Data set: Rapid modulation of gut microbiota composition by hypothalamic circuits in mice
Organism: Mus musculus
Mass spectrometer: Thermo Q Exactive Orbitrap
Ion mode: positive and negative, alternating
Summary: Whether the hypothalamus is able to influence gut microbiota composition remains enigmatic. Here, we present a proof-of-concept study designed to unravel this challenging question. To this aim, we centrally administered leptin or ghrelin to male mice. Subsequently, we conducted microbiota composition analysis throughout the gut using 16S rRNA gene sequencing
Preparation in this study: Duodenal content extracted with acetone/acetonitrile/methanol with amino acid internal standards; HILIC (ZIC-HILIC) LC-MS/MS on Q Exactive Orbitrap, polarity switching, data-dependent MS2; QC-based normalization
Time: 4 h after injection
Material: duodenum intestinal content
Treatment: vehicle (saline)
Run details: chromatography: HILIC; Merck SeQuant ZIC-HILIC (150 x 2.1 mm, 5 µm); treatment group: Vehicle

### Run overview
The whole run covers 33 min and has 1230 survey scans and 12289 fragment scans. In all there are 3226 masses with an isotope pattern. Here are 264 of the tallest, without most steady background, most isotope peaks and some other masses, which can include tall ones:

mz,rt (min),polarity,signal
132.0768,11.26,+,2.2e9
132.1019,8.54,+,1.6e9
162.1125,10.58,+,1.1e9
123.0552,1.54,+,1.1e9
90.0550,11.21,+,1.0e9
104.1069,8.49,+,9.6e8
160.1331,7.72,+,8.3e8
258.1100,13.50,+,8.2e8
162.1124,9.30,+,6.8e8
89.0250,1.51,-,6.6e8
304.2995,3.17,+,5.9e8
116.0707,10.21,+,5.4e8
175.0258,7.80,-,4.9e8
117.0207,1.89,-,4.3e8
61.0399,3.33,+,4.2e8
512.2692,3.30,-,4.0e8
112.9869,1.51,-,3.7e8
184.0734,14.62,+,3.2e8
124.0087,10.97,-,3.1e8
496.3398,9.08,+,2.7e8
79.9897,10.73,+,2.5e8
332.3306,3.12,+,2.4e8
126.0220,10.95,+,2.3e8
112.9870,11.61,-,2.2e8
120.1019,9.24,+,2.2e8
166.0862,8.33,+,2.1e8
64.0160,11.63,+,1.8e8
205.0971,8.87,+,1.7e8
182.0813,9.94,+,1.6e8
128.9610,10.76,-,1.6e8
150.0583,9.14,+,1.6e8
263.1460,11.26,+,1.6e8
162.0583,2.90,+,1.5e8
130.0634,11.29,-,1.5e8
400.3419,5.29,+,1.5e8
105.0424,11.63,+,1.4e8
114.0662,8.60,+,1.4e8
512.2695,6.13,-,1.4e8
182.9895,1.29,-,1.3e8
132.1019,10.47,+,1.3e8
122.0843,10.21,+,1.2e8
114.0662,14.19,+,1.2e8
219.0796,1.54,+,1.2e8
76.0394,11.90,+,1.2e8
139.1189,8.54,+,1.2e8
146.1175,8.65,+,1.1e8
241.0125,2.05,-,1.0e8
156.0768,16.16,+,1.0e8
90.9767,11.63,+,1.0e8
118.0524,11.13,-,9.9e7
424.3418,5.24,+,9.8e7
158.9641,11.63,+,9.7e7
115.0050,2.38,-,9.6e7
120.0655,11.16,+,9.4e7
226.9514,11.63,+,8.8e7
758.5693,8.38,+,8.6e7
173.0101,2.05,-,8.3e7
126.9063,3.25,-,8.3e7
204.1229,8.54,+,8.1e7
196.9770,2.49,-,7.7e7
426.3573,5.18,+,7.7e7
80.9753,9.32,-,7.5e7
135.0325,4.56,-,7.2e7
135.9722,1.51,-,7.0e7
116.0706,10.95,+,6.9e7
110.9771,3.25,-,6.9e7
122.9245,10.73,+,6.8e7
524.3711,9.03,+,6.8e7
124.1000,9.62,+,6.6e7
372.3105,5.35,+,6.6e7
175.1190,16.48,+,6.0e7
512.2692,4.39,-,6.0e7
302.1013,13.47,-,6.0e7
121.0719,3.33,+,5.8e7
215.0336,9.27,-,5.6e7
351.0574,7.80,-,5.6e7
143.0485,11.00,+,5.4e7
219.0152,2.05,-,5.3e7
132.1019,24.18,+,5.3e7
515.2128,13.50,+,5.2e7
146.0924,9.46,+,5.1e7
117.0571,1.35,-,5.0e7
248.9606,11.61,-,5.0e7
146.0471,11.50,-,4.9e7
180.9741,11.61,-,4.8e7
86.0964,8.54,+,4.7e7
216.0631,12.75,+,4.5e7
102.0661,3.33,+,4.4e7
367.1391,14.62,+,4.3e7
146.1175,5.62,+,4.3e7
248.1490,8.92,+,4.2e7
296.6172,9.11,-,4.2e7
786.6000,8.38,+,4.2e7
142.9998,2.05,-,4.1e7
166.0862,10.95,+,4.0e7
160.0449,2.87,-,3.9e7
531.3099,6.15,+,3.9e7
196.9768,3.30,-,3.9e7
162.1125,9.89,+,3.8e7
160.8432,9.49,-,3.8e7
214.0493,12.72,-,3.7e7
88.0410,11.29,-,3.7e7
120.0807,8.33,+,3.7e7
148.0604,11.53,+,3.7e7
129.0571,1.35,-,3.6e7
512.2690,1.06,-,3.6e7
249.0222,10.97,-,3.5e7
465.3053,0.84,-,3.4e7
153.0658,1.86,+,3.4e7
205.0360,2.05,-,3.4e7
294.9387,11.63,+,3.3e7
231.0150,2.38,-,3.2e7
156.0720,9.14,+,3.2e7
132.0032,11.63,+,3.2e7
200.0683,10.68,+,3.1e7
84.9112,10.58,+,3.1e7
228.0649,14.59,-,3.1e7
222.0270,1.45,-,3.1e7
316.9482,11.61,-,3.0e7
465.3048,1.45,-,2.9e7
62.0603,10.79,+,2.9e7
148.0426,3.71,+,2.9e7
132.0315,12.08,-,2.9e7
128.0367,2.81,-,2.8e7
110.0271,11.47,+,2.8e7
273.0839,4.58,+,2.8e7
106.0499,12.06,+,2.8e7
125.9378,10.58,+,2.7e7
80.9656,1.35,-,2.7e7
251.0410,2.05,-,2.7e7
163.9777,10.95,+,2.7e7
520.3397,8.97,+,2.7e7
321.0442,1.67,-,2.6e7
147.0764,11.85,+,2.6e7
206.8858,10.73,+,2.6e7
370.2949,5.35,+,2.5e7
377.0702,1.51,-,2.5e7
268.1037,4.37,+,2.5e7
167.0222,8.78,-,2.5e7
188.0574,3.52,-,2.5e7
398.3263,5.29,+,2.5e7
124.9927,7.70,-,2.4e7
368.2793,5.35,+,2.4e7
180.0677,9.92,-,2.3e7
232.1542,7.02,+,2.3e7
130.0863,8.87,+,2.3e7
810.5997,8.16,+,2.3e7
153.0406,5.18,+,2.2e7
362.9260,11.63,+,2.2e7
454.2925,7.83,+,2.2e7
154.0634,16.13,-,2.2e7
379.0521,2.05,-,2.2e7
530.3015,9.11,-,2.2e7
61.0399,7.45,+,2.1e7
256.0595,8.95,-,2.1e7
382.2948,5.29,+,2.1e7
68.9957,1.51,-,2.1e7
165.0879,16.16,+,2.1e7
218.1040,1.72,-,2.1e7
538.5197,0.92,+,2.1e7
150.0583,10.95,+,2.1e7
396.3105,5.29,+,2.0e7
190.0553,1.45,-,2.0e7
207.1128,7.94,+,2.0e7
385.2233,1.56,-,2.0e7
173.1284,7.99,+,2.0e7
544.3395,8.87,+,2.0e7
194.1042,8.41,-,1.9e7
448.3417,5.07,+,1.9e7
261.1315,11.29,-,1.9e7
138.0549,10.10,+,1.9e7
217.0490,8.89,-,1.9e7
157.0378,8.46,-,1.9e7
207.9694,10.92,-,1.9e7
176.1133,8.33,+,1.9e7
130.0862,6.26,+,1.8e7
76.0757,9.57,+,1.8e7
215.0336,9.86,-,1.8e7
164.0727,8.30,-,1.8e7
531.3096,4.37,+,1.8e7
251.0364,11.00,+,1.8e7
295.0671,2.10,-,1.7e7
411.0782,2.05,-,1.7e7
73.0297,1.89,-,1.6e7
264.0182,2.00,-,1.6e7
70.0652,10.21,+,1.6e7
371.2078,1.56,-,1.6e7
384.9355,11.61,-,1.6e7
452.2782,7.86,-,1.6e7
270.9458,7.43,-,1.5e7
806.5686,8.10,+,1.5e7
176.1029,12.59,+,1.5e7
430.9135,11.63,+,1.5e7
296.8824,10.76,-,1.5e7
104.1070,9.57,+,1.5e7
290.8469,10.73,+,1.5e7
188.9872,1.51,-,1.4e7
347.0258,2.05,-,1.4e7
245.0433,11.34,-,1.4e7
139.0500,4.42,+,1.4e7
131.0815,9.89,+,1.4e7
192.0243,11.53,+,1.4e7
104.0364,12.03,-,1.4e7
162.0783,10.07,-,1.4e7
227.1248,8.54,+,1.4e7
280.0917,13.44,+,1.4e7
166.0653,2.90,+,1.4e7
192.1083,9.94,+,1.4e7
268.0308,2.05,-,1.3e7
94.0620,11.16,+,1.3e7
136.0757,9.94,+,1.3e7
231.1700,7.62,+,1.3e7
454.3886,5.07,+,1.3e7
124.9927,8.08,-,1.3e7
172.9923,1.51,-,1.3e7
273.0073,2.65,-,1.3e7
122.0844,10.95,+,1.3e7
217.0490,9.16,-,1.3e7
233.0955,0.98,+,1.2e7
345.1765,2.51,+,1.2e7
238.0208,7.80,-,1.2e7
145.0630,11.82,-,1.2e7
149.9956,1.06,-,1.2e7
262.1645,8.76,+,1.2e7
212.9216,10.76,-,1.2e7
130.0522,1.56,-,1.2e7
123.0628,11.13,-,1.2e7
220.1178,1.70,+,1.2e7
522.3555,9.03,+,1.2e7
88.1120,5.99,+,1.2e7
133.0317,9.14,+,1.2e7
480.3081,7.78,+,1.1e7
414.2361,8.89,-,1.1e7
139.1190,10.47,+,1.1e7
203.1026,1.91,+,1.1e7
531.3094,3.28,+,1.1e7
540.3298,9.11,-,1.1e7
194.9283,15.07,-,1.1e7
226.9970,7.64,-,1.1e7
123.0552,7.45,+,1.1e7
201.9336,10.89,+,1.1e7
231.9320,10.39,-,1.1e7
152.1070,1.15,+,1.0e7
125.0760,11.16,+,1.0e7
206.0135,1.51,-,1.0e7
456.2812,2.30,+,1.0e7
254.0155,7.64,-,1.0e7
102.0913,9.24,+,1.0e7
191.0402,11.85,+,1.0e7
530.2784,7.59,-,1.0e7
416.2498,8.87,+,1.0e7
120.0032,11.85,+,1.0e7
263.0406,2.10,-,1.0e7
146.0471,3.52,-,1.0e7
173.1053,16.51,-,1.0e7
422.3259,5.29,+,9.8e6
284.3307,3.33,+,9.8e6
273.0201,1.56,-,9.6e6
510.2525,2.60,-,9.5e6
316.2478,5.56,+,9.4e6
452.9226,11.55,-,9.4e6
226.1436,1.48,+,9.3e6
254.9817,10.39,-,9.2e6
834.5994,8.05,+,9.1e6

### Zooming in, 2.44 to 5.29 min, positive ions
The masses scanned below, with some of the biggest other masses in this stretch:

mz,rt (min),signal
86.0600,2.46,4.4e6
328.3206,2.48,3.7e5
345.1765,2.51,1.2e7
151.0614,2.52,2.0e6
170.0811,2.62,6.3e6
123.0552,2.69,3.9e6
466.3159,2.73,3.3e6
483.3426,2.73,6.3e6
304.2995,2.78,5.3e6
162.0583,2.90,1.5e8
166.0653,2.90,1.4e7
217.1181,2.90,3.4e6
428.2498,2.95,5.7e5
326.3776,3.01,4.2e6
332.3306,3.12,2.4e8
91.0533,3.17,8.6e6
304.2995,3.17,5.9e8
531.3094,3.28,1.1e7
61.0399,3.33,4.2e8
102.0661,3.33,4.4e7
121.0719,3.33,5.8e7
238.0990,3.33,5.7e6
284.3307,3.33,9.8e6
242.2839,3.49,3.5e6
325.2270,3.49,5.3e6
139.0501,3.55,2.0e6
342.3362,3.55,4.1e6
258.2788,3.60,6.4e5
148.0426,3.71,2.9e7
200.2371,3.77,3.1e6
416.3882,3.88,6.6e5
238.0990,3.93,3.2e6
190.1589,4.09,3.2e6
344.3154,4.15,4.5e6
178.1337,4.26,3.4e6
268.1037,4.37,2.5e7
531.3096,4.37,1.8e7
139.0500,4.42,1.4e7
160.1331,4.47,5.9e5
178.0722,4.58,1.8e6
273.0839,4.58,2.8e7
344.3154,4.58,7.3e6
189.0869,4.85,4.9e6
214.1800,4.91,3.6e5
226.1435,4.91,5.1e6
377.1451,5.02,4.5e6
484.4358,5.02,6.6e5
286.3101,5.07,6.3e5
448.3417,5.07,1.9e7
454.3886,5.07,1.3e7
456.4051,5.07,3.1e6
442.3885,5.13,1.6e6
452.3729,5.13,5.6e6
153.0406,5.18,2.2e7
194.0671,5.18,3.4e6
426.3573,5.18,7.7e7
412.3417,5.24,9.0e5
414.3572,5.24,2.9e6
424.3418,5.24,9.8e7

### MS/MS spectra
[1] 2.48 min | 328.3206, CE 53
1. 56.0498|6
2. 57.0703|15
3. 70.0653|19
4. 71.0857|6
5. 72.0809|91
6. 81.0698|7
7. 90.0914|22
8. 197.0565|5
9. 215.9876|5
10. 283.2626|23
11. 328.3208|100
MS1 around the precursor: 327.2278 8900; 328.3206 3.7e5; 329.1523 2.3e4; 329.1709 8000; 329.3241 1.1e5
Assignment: Ion C20H42NO2+, likely [M+H]+ of C20H41NO2; structure open. Class: Fatty Acyls.
Fragment ions: m/z 56.0498 C3H6N+; m/z 57.0703 C4H9+; m/z 70.0653 C4H8N+; m/z 71.0857 C5H11+; m/z 72.0809 C4H10N+; m/z 81.0698 C6H9+; m/z 90.0914 C4H12NO+; m/z 283.2626 C18H35O2+ (loss of C2H7N); m/z 328.3208 C20H42NO2+ (precursor)
Possible structures for C20H41NO2 [M+H]+ (probability): 2-(dimethylamino)ethyl hexadecanoate, CCCCCCCCCCCCCCCC(=O)OCCN(C)C: 0.16; 1-(dimethylamino)ethyl hexadecanoate, CCCCCCCCCCCCCCCC(=O)OC(C)N(C)C: 0.09; none of these: 0.75

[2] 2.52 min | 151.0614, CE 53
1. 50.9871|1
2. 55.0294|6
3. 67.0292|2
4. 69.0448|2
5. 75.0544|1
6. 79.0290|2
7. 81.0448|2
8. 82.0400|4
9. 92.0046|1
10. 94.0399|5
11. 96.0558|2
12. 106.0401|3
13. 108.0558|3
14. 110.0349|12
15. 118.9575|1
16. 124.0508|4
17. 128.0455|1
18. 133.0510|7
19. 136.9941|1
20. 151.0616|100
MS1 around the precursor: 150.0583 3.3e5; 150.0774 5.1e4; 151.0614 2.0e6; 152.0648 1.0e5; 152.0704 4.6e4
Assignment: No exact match. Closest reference: Hypoxanthine, O=c1[nH]cnc2[nH]cnc12 ([M+H]+ 137.0458), shifted by +14.0157 (+CH2). (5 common, 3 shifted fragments) So [M+H]+ of C6H6N4O. The scaffold is a hypothesis.
Fragment ions: m/z 55.0294 C2H3N2+ (loss of C4H4N2O); m/z 67.0292 C3H3N2+ (loss of C3H4N2O); m/z 69.0448 C3H5N2+ (loss of C3H2N2O); m/z 79.0290 C4H3N2+ (loss of C2H4N2O); m/z 81.0448 C4H5N2+ (loss of C2H2N2O); m/z 82.0400 C3H4N3+ (loss of C3H3NO); m/z 94.0399 C4H4N3+ (loss of C2H3NO); m/z 96.0558 C4H6N3+ (loss of C2HNO); m/z 106.0401 C5H4N3+ (loss of CH3NO); m/z 108.0558 C5H6N3+ (loss of HNCO); m/z 110.0349 C4H4N3O+ (loss of C2H3N); m/z 124.0508 C5H6N3O+ (loss of HCN); m/z 133.0510 C6H5N4+ (loss of H2O); m/z 151.0616 C6H7N4O+ (precursor)

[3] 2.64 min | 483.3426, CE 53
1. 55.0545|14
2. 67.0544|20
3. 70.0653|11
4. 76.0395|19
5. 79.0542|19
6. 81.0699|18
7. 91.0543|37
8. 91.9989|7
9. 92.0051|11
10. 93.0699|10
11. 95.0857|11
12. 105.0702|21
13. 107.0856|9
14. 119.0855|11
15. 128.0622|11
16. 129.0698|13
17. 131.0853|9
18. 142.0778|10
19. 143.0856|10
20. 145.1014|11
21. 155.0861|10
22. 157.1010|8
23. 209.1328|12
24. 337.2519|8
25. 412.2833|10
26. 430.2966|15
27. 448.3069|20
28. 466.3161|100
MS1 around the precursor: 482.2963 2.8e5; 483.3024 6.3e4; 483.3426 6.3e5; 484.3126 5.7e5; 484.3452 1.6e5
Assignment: Composition C26H47N2O6+; not identified further. Class: Steroids and steroid derivatives.
Fragment ions: m/z 55.0545 C4H7+; m/z 67.0544 C5H7+; m/z 70.0653 C4H8N+; m/z 76.0395 C2H6NO2+; m/z 79.0542 C6H7+; m/z 81.0699 C6H9+; m/z 91.0543 C7H7+; m/z 93.0699 C7H9+; m/z 95.0857 C7H11+; m/z 105.0702 C8H9+; m/z 107.0856 C8H11+; m/z 119.0855 C9H11+; m/z 128.0622 C10H8+•; m/z 129.0698 C10H9+; m/z 131.0853 C10H11+; m/z 143.0856 C11H11+; m/z 145.1014 C11H13+; m/z 155.0861 C12H11+; m/z 157.1010 C12H13+; m/z 209.1328 C16H17+; m/z 430.2966 C26H40NO4+ (loss of 2 H2O + NH3); m/z 448.3069 C26H42NO5+ (loss of H2O + NH3); m/z 466.3161 C26H44NO6+ (loss of NH3)

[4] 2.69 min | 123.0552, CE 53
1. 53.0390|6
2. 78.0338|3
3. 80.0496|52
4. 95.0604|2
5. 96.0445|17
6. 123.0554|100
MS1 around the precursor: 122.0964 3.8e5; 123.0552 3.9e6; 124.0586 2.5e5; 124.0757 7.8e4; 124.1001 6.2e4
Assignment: Neutral formula C6H6N2O ([M+H]+); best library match Nicotinamide, SMILES NC(=O)c1cccnc1. Belongs to Organoheterocyclic compounds > Pyridines and derivatives.
Fragment ions: m/z 53.0390 C4H5+ (loss of C2H2N2O); m/z 78.0338 C5H4N+ (loss of CH3NO); m/z 80.0496 C5H6N+ (loss of HNCO); m/z 96.0445 C5H6NO+ (loss of HCN); m/z 123.0554 C6H7N2O+ (precursor)

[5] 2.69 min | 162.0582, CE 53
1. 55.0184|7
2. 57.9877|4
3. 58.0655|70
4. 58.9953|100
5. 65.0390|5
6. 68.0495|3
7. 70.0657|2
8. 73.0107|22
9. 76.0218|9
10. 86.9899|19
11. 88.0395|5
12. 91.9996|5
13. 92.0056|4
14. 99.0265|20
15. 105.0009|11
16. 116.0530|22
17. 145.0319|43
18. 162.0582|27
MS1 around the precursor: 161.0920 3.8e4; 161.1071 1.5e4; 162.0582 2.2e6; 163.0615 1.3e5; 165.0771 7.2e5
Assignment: Ion C6H12NO2S+, likely [M+H]+ of C6H11NO2S; structure open. Class: Carboxylic acids and derivatives.
Fragment ions: m/z 55.0184 C3H3O+ (loss of C3H9NOS); m/z 58.0655 C3H8N+ (loss of C3H4O2S); m/z 58.9953 C2H3S+ (loss of C4H9NO2); m/z 65.0390 C5H5+; m/z 73.0107 C3H5S+ (loss of C3H7NO2); m/z 76.0218 C2H6NS+ (loss of C4H6O2); m/z 86.9899 C3H3OS+ (loss of C3H9NO); m/z 88.0395 C3H6NO2+ (loss of C3H6S); m/z 99.0265 C5H7S+ (loss of CH5NO2); m/z 105.0009 C3H5O2S+ (loss of C3H7N); m/z 116.0530 C5H10NS+ (loss of CH2O2); m/z 145.0319 C6H9O2S+ (loss of NH3); m/z 162.0582 C6H12NO2S+ (precursor)
Possible structures for C6H11NO2S [M+H]+ (probability): CC1(C)NC(C(=O)O)CS1: 0.29; 2-ethyl-1,3-thiazolidine-4-carboxylic acid, CCC1NC(C(=O)O)CS1: 0.24; 6-methylthiomorpholine-3-carboxylic acid, CC1CNC(C(=O)O)CS1: 0.04; none of these: 0.43

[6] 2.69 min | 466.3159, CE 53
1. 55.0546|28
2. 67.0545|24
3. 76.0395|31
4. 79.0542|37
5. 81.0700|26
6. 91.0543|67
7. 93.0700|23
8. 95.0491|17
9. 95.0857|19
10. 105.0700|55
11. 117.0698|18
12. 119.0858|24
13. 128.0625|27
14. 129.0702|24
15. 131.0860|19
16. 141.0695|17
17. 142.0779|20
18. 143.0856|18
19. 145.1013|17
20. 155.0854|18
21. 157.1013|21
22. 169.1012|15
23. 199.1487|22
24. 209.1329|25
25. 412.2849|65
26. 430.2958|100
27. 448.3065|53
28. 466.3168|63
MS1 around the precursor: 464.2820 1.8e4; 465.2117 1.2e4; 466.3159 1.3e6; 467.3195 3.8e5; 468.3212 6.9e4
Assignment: Elutes with scan 3, whose fragments include this mass, so it may be a piece broken off in the ion source. From this scan alone: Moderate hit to glycocholic acid, CC(CCC(=O)NCC(=O)O)C1CCC2C3C(O)CC4CC(O)CCC4(C)C3CC(O)C12C; C26H43NO6 as [M+H]+. The formula is firmer than the structure. Belongs to Lipids and lipid-like molecules > Steroids and steroid derivatives.
Fragment ions: m/z 55.0546 C4H7+; m/z 67.0545 C5H7+; m/z 76.0395 C2H6NO2+; m/z 79.0542 C6H7+; m/z 81.0700 C6H9+; m/z 91.0543 C7H7+; m/z 93.0700 C7H9+; m/z 95.0857 C7H11+; m/z 105.0700 C8H9+; m/z 119.0858 C9H11+; m/z 131.0860 C10H11+; m/z 143.0856 C11H11+; m/z 145.1013 C11H13+; m/z 155.0854 C12H11+; m/z 157.1013 C12H13+; m/z 169.1012 C13H13+; m/z 199.1487 C15H19+; m/z 209.1329 C16H17+; m/z 412.2849 C26H38NO3+ (loss of 3 H2O); m/z 430.2958 C26H40NO4+ (loss of 2 H2O); m/z 448.3065 C26H42NO5+ (loss of H2O); m/z 466.3168 C26H44NO6+ (precursor)

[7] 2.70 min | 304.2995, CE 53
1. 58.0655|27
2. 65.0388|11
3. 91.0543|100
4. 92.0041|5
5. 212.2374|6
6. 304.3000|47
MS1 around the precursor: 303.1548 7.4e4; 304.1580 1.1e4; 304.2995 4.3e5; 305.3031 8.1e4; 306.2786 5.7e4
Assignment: Composition C21H38N+; not identified further. Class: Benzene and substituted derivatives.
Fragment ions: m/z 58.0655 C3H8N+; m/z 65.0388 C5H5+; m/z 91.0543 C7H7+; m/z 212.2374 C14H30N+ (loss of C7H8); m/z 304.3000 C21H38N+ (precursor)

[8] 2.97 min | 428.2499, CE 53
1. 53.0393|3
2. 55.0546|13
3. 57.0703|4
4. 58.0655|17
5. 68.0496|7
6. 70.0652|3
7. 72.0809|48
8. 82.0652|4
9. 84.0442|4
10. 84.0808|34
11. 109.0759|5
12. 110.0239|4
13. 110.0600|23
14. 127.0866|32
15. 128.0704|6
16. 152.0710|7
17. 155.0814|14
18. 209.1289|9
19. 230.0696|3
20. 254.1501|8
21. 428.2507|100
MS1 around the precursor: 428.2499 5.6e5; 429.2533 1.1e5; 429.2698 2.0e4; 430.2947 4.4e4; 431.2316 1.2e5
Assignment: Ranked ion formulas (unconfirmed): C19H34N5O6+, score 0.52. The first would be C19H33N5O6 as [M+H]+. Under C19H34N5O6+: assigned ions: 254.1501 C12H20N3O3+, 209.1289 C11H17N2O2+, 155.0814 C7H11N2O2+, 152.0710 C8H10NO2+, 128.0704 C6H10NO2+, 127.0866 C6H11N2O+, 110.0600 C6H8NO+, 110.0239 C5H4NO2+, 109.0759 C6H9N2+, 84.0808 C5H10N+, 84.0442 C4H6NO+, 82.0652 C5H8N+, 72.0809 C4H10N+, 70.0652 C4H8N+, 68.0496 C4H6N+, 58.0655 C3H8N+, 57.0703 C4H9+, 55.0546 C4H7+, 53.0393 C4H5+.

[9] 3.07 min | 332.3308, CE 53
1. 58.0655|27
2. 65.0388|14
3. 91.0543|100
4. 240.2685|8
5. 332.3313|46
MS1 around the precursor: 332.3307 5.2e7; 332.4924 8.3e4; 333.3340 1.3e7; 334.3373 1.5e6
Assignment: Composition C23H42N+; not identified further. Class: Benzene and substituted derivatives.
Fragment ions: m/z 58.0655 C3H8N+; m/z 65.0388 C5H5+; m/z 91.0543 C7H7+; m/z 240.2685 C16H34N+ (loss of C7H8); m/z 332.3313 C23H42N+ (precursor)

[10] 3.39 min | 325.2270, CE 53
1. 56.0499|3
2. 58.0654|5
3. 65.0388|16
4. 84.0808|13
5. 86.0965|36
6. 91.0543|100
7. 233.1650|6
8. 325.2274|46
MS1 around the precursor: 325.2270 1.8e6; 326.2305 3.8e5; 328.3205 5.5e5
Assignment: Composition C21H29N2O+; not identified further. Class: Carboxylic acids and derivatives.
Fragment ions: m/z 58.0654 C3H8N+; m/z 65.0388 C5H5+; m/z 84.0808 C5H10N+; m/z 86.0965 C5H12N+; m/z 91.0543 C7H7+; m/z 233.1650 C14H21N2O+ (loss of C7H8); m/z 325.2274 C21H29N2O+ (precursor)

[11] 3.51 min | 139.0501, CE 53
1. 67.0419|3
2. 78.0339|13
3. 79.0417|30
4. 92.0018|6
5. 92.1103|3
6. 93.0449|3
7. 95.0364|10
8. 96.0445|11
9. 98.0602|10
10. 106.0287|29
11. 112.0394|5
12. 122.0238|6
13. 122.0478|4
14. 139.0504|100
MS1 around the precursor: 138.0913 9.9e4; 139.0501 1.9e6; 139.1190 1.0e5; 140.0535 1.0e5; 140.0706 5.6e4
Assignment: Formula C6H6N2O2, ion [M+H]+. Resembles Nicotinamide N-oxide (NC(=O)c1ccc[n+]([O-])c1) but not peak for peak; possibly an isomer. Compound class: Pyridines and derivatives.
Fragment ions: m/z 78.0339 C5H4N+ (loss of CH3NO2); m/z 79.0417 C5H5N+•; m/z 93.0449 C5H5N2+ (loss of CH2O2); m/z 95.0364 C5H5NO+•; m/z 96.0445 C5H6NO+ (loss of HNCO); m/z 112.0394 C5H6NO2+ (loss of HCN); m/z 122.0238 C6H4NO2+ (loss of NH3); m/z 122.0478 C6H6N2O+•; m/z 139.0504 C6H7N2O2+ (precursor)

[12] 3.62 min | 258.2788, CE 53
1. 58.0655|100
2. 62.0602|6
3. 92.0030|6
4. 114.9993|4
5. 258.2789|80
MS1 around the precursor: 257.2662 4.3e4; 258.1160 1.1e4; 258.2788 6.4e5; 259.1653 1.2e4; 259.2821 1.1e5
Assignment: Composition C16H36NO+; not identified further.
Fragment ions: m/z 58.0655 C3H8N+; m/z 62.0602 C2H8NO+ (loss of C14H28); m/z 258.2789 C16H36NO+ (precursor)

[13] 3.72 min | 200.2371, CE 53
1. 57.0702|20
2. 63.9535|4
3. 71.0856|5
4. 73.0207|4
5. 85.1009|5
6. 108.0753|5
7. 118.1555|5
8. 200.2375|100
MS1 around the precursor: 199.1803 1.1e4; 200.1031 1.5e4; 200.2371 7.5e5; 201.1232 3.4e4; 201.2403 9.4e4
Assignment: Composition C13H30N+; not identified further. Class: Organonitrogen compounds.
Fragment ions: m/z 57.0702 C4H9+ (loss of C9H21N); m/z 71.0856 C5H11+ (loss of C8H19N); m/z 85.1009 C6H13+ (loss of C7H17N); m/z 200.2375 C13H30N+ (precursor)

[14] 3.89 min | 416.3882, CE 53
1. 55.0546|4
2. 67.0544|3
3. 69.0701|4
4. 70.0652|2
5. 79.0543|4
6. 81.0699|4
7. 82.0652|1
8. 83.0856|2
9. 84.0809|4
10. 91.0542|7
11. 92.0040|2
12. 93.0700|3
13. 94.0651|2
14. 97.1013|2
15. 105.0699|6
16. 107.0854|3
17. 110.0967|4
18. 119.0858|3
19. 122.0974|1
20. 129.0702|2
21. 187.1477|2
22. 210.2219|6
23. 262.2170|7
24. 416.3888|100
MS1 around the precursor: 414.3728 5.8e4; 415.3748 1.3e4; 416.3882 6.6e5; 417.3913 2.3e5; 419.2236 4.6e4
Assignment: Level 4: C28H49NO | [M+H]+.
Fragment ions: m/z 55.0546 C4H7+; m/z 67.0544 C5H7+; m/z 69.0701 C5H9+; m/z 70.0652 C4H8N+; m/z 79.0543 C6H7+; m/z 81.0699 C6H9+; m/z 82.0652 C5H8N+; m/z 83.0856 C6H11+; m/z 84.0809 C5H10N+; m/z 91.0542 C7H7+; m/z 93.0700 C7H9+; m/z 94.0651 C6H8N+; m/z 97.1013 C7H13+; m/z 105.0699 C8H9+; m/z 107.0854 C8H11+; m/z 110.0967 C7H12N+; m/z 119.0858 C9H11+; m/z 122.0974 C8H12N+; m/z 129.0702 C10H9+; m/z 187.1477 C14H19+; m/z 210.2219 C14H28N+; m/z 262.2170 C17H28NO+ (loss of C11H22); m/z 416.3888 C28H50NO+ (precursor)

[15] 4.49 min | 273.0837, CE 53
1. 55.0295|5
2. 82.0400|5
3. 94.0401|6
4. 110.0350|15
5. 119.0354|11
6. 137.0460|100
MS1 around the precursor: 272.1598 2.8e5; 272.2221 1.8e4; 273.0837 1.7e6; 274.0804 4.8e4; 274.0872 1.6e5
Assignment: Composition C10H9N8O2+; not identified further. Class: Imidazopyrimidines.
Fragment ions: m/z 55.0295 C2H3N2+; m/z 82.0400 C3H4N3+ (loss of C7H5N5O2); m/z 94.0401 C4H4N3+ (loss of C6H5N5O2); m/z 110.0350 C4H4N3O+ (loss of C6H5N5O); m/z 119.0354 C5H3N4+ (loss of C5H6N4O2); m/z 137.0460 C5H5N4O+ (loss of C5H4N4O)

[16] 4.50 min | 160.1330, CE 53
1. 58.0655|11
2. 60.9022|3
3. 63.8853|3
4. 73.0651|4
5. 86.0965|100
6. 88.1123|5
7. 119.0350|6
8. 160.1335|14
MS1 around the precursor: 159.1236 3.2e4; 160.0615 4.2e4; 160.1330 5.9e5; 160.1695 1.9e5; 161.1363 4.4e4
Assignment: Composition C8H18NO2+; not identified further.
Fragment ions: m/z 58.0655 C3H8N+ (loss of C5H10O2); m/z 86.0965 C5H12N+ (loss of C3H6O2); m/z 88.1123 C5H14N+ (loss of C3H4O2); m/z 160.1335 C8H18NO2+ (precursor)

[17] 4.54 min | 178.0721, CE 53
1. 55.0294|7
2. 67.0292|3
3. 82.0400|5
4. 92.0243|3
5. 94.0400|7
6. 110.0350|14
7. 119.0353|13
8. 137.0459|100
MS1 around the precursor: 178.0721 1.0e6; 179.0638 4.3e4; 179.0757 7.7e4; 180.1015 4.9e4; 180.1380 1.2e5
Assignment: Composition C7H8N5O+; not identified further. Class: Imidazopyrimidines.
Fragment ions: m/z 55.0294 C2H3N2+ (loss of C5H5N3O); m/z 82.0400 C3H4N3+ (loss of C4H4N2O); m/z 94.0400 C4H4N3+ (loss of C3H4N2O); m/z 110.0350 C4H4N3O+ (loss of C3H4N2); m/z 119.0353 C5H3N4+ (loss of C2H5NO); m/z 137.0459 C5H5N4O+ (loss of C2H3N)

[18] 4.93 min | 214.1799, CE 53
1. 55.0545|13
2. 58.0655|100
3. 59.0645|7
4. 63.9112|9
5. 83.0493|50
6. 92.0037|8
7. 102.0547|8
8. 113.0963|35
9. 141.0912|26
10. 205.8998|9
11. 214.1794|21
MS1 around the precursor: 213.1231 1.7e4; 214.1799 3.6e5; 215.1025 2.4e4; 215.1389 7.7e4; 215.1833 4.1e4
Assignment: Ion C12H24NO2+, likely [M+H]+ of C12H23NO2; structure open.
Fragment ions: m/z 55.0545 C4H7+ (loss of C8H17NO2); m/z 58.0655 C3H8N+ (loss of C9H16O2); m/z 83.0493 C5H7O+ (loss of C7H17NO); m/z 102.0547 C4H8NO2+ (loss of C8H16); m/z 113.0963 C7H13O+ (loss of C5H11NO); m/z 141.0912 C8H13O2+ (loss of C4H11N); m/z 214.1794 C12H24NO2+ (precursor)

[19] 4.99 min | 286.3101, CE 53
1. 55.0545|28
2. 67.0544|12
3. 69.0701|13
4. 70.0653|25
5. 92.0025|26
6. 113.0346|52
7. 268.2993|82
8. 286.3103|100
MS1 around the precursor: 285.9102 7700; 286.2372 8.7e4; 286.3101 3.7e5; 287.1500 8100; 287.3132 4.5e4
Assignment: Ion C18H40NO+, likely [M+H]+ of C18H39NO; structure open.
Fragment ions: m/z 55.0545 C4H7+; m/z 67.0544 C5H7+; m/z 69.0701 C5H9+; m/z 70.0653 C4H8N+; m/z 268.2993 C18H38N+ (loss of H2O); m/z 286.3103 C18H40NO+ (precursor)
Possible structures for C18H39NO [M+H]+ (probability): 18-aminooctadecan-7-ol, CCCCCCC(O)CCCCCCCCCCCN: 0.06; none of these: 0.94

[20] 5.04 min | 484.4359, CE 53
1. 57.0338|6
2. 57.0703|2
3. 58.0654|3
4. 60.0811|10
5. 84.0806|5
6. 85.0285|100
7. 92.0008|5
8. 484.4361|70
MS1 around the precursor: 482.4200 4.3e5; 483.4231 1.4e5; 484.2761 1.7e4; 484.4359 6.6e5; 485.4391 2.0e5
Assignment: Composition C29H58NO4+; not identified further. Class: Fatty Acyls.
Fragment ions: m/z 57.0338 C3H5O+; m/z 60.0811 C3H10N+; m/z 84.0806 C5H10N+; m/z 85.0285 C4H5O2+; m/z 484.4361 C29H58NO4+ (precursor)

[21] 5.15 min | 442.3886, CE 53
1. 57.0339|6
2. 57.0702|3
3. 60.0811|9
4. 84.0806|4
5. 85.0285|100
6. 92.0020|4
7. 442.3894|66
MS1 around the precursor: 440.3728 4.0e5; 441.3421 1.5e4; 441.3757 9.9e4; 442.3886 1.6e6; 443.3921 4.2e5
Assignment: Composition C26H52NO4+; not identified further. Class: Fatty Acyls.
Fragment ions: m/z 57.0339 C3H5O+; m/z 60.0811 C3H10N+; m/z 84.0806 C5H10N+; m/z 85.0285 C4H5O2+; m/z 442.3894 C26H52NO4+ (precursor)

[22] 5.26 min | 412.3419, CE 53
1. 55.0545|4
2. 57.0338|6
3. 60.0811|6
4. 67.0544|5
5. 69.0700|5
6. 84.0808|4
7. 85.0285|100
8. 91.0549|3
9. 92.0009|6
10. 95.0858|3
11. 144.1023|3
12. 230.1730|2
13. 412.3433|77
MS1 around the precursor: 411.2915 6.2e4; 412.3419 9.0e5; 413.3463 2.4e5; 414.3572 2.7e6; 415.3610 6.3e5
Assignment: Composition C24H46NO4+; not identified further. Class: Fatty Acyls.
Fragment ions: m/z 55.0545 C4H7+; m/z 57.0338 C3H5O+; m/z 60.0811 C3H10N+; m/z 67.0544 C5H7+; m/z 69.0700 C5H9+; m/z 85.0285 C4H5O2+; m/z 412.3433 C24H46NO4+ (precursor)

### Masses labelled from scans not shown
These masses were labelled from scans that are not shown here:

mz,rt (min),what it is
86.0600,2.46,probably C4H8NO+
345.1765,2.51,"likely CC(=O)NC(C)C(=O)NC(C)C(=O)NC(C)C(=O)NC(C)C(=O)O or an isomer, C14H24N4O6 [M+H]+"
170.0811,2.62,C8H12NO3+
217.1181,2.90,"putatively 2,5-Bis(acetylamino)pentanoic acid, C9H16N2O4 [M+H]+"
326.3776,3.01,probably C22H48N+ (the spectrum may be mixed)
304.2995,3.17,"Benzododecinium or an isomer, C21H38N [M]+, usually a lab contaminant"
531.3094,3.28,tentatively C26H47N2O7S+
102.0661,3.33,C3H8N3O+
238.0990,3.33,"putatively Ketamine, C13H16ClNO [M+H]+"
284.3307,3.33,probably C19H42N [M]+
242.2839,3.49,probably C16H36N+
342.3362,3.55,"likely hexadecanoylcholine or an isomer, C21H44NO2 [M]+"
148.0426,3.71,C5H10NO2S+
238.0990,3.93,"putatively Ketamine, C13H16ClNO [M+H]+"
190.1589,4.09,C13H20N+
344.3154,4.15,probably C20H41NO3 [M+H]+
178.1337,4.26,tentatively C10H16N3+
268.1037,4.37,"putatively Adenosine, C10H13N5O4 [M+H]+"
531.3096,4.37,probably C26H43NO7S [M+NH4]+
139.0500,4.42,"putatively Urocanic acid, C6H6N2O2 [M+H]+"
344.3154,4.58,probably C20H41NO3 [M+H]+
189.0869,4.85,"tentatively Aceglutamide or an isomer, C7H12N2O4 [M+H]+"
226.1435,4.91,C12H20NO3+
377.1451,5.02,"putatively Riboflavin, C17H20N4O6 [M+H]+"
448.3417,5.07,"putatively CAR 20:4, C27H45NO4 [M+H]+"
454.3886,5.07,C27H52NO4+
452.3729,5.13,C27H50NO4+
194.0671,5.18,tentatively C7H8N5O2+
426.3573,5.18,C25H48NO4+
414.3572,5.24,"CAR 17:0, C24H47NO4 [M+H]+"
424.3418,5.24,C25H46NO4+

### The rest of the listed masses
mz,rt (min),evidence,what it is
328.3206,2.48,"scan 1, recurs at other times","probably C20H41NO2 [M+H]+ (perhaps background, or a peak's tail)"
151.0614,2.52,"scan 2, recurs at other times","probably C6H6N4O [M+H]+ (perhaps background, or a peak's tail)"
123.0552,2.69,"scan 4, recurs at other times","putatively Nicotinamide, C6H6N2O [M+H]+ (perhaps background, or a peak's tail)"
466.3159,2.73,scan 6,"tentatively glycocholic acid or an isomer, C26H43NO6 [M+H]+"
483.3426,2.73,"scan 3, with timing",probably [M+NH4]+ of the molecule that gives 466.3159 (tentatively glycocholic acid or an isomer)
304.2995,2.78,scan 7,C21H38N+
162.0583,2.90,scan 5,probably C6H11NO2S [M+H]+
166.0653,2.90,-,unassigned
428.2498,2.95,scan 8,unassigned
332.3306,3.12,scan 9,C23H42N+
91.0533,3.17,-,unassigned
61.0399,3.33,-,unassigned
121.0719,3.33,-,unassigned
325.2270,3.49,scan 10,C21H29N2O+
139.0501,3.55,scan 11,"tentatively Nicotinamide N-oxide or an isomer, C6H6N2O2 [M+H]+"
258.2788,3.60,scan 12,C16H36NO+
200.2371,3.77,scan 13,C13H30N+
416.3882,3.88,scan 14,probably C28H49NO [M+H]+
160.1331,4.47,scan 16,C8H18NO2+
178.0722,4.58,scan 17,C7H8N5O+
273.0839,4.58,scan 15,C10H9N8O2+
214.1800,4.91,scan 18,probably C12H23NO2 [M+H]+
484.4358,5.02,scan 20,C29H58NO4+
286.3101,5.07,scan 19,probably C18H39NO [M+H]+
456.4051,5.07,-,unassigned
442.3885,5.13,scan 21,C26H52NO4+
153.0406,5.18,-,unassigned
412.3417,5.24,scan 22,C24H46NO4+

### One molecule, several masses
- At 2.73 min, 2 masses probably come from one molecule, tentatively glycocholic acid or an isomer (C26H43NO6): 466.3159 [M+H]+ and 483.3426 [M+NH4]+.